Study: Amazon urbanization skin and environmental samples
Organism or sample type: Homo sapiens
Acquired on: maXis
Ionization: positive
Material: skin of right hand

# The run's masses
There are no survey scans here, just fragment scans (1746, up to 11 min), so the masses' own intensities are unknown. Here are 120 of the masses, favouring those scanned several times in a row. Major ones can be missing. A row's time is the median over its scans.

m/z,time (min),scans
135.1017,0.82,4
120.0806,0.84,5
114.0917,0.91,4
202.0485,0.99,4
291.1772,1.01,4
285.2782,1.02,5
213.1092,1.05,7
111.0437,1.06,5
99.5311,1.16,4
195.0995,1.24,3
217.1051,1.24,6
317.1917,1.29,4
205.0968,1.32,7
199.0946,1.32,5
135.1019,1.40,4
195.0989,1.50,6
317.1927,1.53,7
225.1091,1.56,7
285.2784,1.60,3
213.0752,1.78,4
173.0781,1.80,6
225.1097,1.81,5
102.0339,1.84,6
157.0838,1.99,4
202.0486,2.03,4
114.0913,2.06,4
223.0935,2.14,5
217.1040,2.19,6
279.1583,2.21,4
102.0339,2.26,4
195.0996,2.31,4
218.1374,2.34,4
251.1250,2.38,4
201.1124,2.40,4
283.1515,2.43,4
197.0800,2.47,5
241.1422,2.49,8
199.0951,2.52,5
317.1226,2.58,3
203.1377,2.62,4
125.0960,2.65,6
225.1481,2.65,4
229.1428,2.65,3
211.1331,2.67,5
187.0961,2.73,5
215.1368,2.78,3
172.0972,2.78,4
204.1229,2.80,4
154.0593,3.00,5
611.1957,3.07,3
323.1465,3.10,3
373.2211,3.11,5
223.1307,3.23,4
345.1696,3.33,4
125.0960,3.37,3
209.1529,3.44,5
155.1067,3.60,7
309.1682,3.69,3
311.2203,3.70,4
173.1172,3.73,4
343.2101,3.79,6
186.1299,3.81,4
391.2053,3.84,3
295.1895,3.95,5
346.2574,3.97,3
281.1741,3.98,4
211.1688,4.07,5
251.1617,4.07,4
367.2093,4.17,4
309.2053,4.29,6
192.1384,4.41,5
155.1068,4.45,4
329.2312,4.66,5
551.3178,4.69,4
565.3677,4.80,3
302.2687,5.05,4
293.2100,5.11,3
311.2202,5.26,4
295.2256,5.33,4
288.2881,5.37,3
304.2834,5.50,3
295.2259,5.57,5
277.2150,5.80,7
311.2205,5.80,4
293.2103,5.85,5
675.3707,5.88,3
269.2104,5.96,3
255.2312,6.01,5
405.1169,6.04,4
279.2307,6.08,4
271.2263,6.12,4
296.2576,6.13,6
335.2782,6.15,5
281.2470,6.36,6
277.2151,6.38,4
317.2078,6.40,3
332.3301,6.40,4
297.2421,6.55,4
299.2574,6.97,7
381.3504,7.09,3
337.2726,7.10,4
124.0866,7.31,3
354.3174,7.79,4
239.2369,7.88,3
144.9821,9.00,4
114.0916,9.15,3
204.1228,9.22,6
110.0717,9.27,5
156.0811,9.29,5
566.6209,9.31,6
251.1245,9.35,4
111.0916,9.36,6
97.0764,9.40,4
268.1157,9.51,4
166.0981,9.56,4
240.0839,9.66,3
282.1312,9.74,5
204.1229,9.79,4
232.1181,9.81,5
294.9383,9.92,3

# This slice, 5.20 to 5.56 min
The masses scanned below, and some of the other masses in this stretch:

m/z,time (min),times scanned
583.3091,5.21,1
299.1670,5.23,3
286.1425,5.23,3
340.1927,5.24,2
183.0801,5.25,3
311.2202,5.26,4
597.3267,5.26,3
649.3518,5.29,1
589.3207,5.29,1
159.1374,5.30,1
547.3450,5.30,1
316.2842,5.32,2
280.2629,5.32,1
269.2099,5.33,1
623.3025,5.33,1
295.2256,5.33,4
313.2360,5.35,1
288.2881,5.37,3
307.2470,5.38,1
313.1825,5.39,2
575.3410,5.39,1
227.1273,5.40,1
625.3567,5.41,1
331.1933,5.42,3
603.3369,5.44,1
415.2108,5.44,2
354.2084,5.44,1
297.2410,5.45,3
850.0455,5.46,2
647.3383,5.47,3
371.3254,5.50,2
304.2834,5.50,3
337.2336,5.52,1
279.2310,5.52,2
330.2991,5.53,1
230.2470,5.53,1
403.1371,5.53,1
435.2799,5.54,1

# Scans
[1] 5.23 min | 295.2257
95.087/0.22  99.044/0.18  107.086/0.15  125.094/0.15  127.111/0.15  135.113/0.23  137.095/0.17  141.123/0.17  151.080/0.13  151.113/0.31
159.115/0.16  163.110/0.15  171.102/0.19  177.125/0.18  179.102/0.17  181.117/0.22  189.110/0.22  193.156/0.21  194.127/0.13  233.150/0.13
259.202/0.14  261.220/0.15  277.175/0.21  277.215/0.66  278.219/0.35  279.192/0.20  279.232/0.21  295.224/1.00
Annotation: Neutral losses: H2O to 277.215. Low-mass fragments fit 107.086 C8H11+.

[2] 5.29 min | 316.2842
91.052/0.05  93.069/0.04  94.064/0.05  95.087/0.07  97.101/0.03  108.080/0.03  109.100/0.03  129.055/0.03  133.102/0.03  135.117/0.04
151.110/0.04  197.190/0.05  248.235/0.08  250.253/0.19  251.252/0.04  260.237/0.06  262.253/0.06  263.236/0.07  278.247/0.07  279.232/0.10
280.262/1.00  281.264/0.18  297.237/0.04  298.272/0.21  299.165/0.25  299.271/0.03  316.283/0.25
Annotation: Ion C18H38NO3+, likely [M+H]+ of C18H37NO3; structure open.
Chance of each structure for C18H37NO3 [M+H]+: Prosopine, CC(O)CCCCCCCCCCC1CCC(O)C(CO)N1: 13%; not listed: 87%
Assigned peaks: 197.190 C13H25O+; 250.253 C17H32N+; 262.253 C18H32N+; 263.236 C18H31O+; 280.262 C18H34NO+; 298.272 C18H36NO2+; 316.283 precursor

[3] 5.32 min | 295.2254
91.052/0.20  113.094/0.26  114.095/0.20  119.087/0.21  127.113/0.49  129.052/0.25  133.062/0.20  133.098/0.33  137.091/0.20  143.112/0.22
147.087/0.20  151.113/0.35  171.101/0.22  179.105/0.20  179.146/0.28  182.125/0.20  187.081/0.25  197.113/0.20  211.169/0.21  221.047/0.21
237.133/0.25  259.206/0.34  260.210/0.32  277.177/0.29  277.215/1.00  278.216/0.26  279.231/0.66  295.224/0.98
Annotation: Ion formula probably C18H31O3+.

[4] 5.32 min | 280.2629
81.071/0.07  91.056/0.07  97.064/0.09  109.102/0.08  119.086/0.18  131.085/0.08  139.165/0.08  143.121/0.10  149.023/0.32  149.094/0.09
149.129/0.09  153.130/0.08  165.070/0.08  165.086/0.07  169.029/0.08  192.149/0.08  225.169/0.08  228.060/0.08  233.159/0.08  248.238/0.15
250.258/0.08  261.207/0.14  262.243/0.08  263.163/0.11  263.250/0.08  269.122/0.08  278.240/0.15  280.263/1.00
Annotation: Ion formula probably C18H34NO+.

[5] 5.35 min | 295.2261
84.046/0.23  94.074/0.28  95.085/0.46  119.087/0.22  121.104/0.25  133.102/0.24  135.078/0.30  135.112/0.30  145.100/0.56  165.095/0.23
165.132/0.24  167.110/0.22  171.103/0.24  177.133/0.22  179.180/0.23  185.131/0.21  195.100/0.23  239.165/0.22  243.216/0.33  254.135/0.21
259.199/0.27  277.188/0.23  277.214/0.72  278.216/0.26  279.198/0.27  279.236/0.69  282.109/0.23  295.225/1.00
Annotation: Composition C18H31O3+; not identified further. Much of the strong signal is not assigned to this ion.

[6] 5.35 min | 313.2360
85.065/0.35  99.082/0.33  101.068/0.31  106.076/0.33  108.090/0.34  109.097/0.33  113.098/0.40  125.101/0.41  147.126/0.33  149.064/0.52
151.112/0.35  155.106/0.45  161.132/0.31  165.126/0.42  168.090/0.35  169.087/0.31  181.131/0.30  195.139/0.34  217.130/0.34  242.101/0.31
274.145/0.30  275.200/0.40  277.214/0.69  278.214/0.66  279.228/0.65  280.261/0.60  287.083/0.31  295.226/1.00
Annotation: Ion formula probably C18H33O4+. This ion alone may not settle the call. Much of the strong signal is not assigned to this ion.

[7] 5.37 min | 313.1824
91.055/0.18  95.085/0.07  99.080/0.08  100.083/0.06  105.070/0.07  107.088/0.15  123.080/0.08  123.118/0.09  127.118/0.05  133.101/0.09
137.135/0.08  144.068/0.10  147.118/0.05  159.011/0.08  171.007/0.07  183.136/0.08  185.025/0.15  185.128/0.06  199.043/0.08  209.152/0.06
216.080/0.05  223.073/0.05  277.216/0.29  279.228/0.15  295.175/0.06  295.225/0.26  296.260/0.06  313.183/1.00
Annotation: Low-mass fragments fit 147.118 C11H15+, 133.101 C10H13+, 123.118 C9H15+, 105.070 C8H9+, 95.085 C7H11+, 91.055 C7H7+.

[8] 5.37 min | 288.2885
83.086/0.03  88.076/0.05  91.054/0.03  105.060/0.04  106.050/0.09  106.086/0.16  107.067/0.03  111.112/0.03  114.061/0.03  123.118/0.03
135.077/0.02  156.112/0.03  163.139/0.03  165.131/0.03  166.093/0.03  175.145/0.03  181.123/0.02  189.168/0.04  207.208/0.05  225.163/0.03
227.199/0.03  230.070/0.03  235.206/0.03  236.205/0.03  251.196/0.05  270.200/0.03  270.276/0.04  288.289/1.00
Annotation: Low-mass fragments fit 106.086 C4H12NO2+, 88.076 C4H10NO+, 83.086 C6H11+.

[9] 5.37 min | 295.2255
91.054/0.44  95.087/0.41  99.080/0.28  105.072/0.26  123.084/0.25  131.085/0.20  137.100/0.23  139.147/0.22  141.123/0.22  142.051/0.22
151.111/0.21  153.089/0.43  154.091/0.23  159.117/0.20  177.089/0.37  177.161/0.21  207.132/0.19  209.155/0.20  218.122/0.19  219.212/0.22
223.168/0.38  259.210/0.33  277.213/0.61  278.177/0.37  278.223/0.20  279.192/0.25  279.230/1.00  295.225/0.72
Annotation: Ion formula probably C18H31O3+.

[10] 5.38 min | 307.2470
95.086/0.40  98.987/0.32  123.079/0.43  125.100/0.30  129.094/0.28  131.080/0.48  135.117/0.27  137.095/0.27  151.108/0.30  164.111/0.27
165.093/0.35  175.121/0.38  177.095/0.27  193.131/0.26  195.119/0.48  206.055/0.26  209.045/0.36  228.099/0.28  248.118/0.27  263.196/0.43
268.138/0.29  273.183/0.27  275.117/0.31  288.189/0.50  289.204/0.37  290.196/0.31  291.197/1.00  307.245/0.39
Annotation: Low-mass fragments fit 135.117 C10H15+, 95.086 C7H11+.

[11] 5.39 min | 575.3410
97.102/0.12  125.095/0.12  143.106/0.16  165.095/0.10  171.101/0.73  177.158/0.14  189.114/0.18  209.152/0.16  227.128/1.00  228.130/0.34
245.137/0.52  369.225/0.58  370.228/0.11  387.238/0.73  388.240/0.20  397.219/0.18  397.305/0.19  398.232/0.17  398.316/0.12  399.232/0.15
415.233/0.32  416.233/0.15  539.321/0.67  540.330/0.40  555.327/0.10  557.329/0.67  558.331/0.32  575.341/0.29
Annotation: Ion C29H51O11+, likely [M+H]+ of C29H50O11; structure open.
Assigned peaks: 143.106 C8H15O2+; 171.101 C9H15O3+; 209.152 C13H21O2+; 227.128 C12H19O4+; 245.137 C12H21O5+; 369.225 C20H33O6+; 387.238 C20H35O7+; 398.232 C21H34O7+•; 398.316 C27H42O2+•; 415.233 C21H35O8+; 539.321 C29H47O9+; 540.330 C29H48O9+•; 557.329 C29H49O10+; 575.341 precursor

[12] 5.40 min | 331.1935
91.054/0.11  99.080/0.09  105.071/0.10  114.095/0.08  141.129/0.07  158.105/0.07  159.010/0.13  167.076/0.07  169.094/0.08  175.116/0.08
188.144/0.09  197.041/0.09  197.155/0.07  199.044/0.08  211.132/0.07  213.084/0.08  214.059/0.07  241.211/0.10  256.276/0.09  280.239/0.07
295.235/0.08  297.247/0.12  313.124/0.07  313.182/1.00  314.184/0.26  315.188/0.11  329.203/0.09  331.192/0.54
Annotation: Neutral losses: H2O to 313.182. Low-mass fragments fit 105.071 C8H9+, 91.054 C7H7+. Formula candidates: C17H31O4S+, score 0.22.

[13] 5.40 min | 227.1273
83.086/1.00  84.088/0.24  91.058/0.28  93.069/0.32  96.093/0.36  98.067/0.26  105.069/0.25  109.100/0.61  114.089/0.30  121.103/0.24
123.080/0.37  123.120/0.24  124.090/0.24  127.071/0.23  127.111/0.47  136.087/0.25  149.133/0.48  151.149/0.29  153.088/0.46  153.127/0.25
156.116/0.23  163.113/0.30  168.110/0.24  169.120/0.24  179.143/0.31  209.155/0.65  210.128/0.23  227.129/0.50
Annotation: Ion formula probably C12H19O4+.

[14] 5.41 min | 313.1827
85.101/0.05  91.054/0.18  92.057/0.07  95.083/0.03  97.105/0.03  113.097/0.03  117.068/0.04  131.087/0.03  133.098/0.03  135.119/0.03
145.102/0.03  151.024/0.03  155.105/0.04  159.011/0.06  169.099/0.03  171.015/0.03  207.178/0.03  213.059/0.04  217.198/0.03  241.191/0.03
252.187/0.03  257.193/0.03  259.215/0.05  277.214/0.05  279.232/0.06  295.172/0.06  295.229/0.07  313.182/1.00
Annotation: Neutral losses: H2O to 295.172. Low-mass fragments fit 113.097 C7H13O+, 91.054 C7H7+, 85.101 C6H13+.

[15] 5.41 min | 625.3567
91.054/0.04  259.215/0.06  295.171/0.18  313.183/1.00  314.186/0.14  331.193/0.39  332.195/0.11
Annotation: Ion formula probably C34H57O6S2+. Class: Benzene and substituted derivatives.
Assigned peaks: 91.054 C7H7+; 313.183 C17H29O3S+; 331.193 C17H31O4S+

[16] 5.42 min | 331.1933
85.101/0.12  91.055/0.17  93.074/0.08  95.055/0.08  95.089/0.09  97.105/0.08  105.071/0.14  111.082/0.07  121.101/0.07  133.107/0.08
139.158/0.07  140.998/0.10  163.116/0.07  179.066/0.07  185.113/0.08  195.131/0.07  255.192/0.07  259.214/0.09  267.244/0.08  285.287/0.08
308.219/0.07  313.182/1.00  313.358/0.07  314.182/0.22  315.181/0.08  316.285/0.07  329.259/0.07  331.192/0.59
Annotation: Neutral losses: H2O to 313.182. Low-mass fragments fit 121.101 C9H13+, 105.071 C8H9+, 91.055 C7H7+, 85.101 C6H13+.

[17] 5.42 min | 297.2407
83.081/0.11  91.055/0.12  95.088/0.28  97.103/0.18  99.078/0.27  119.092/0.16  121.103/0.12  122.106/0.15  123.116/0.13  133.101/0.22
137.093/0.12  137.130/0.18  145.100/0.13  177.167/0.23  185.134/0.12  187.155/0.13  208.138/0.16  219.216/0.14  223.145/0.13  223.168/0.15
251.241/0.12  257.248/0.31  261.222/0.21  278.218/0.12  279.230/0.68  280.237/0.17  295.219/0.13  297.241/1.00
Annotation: Ion formula probably C18H33O3+. A better scan would help confirm this. Much of the strong signal is not assigned to this ion.

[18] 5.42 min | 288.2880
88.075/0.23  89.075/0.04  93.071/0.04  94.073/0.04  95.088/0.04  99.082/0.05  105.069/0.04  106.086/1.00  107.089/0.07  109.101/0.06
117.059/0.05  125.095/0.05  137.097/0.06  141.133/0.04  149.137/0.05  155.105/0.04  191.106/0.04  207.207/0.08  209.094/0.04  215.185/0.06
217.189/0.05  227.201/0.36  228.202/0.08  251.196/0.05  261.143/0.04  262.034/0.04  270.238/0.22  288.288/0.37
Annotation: Low-mass fragments fit 106.086 C4H12NO2+, 88.075 C4H10NO+. Formula candidates: C17H38NO2+, score 0.40.

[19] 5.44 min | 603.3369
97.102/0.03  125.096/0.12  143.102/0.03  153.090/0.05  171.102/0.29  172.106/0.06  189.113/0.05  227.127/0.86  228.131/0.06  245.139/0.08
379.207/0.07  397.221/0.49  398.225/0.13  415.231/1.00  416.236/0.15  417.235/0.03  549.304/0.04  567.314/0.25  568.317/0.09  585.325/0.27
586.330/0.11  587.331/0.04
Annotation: Ion formula probably C30H51O12+.
Assigned peaks: 125.096 C8H13O+; 171.102 C9H15O3+; 189.113 C9H17O4+; 227.127 C12H19O4+; 245.139 C12H21O5+; 397.221 C21H33O7+; 415.231 C21H35O8+; 549.304 C30H45O9+; 567.314 C30H47O10+; 585.325 C30H49O11+

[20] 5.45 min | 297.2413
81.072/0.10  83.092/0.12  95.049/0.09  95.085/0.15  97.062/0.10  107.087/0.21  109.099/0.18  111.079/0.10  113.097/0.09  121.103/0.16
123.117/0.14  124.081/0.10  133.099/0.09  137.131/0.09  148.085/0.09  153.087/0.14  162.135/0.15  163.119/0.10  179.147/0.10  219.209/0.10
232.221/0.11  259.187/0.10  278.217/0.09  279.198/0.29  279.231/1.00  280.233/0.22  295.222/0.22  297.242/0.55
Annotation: Ion formula probably C18H33O3+.

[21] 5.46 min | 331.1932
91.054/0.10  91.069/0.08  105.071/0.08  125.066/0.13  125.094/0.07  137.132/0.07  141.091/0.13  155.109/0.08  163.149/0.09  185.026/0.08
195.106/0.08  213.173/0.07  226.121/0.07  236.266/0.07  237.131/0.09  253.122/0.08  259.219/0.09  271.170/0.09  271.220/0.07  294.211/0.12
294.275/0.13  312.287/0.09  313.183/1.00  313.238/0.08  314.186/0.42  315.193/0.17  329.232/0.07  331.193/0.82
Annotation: Neutral losses: H2O to 313.183. Low-mass fragments fit 163.149 C12H19+, 137.132 C10H17+, 105.071 C8H9+, 91.054 C7H7+.

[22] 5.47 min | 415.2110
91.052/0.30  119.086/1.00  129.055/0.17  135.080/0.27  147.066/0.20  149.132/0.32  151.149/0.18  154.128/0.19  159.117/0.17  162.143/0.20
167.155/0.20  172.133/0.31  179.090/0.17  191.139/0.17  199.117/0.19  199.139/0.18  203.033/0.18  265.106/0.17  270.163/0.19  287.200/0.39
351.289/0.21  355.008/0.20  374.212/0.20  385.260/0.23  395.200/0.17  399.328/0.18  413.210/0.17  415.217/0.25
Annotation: Ion formula probably C24H31O6+. Much of the strong signal is not assigned to this ion.

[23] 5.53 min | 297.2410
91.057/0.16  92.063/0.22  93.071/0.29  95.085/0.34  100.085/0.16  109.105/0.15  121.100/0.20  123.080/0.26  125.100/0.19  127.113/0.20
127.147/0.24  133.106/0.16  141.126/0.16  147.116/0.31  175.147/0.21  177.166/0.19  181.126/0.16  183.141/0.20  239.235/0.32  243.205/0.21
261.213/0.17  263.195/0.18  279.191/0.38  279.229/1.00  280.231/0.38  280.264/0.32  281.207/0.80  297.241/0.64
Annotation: Ion formula probably C18H33O3+. A better scan would help confirm this. Much of the strong signal is not assigned to this ion.

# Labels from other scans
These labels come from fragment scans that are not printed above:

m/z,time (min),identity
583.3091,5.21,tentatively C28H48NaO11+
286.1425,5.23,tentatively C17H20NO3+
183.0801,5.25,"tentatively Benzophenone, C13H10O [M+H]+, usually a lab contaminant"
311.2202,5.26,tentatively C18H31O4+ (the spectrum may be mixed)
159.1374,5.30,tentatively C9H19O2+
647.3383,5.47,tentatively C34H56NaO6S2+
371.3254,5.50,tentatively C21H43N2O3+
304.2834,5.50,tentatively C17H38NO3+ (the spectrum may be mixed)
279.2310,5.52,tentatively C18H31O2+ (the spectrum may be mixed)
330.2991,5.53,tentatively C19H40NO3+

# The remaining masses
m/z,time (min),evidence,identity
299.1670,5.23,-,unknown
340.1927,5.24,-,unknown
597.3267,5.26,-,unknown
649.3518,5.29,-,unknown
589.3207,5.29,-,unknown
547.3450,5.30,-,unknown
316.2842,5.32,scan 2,probably C18H37NO3 [M+H]+
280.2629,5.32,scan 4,tentatively C18H34NO+
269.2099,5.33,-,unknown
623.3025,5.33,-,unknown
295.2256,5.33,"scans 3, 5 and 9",tentatively C18H31O3+
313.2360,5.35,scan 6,tentatively C18H33O4+ (the spectrum may be mixed)
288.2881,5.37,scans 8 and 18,unknown
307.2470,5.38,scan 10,unknown
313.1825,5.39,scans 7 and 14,unknown
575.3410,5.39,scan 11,probably C29H50O11 [M+H]+
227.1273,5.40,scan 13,tentatively C12H19O4+
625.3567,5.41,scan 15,tentatively C34H57O6S2+
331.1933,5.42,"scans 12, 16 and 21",unknown
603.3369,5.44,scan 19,tentatively C30H51O12+
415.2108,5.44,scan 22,tentatively C24H31O6+ (the spectrum may be mixed)
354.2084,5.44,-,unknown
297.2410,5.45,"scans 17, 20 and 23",tentatively C18H33O3+ (the spectrum may be mixed)
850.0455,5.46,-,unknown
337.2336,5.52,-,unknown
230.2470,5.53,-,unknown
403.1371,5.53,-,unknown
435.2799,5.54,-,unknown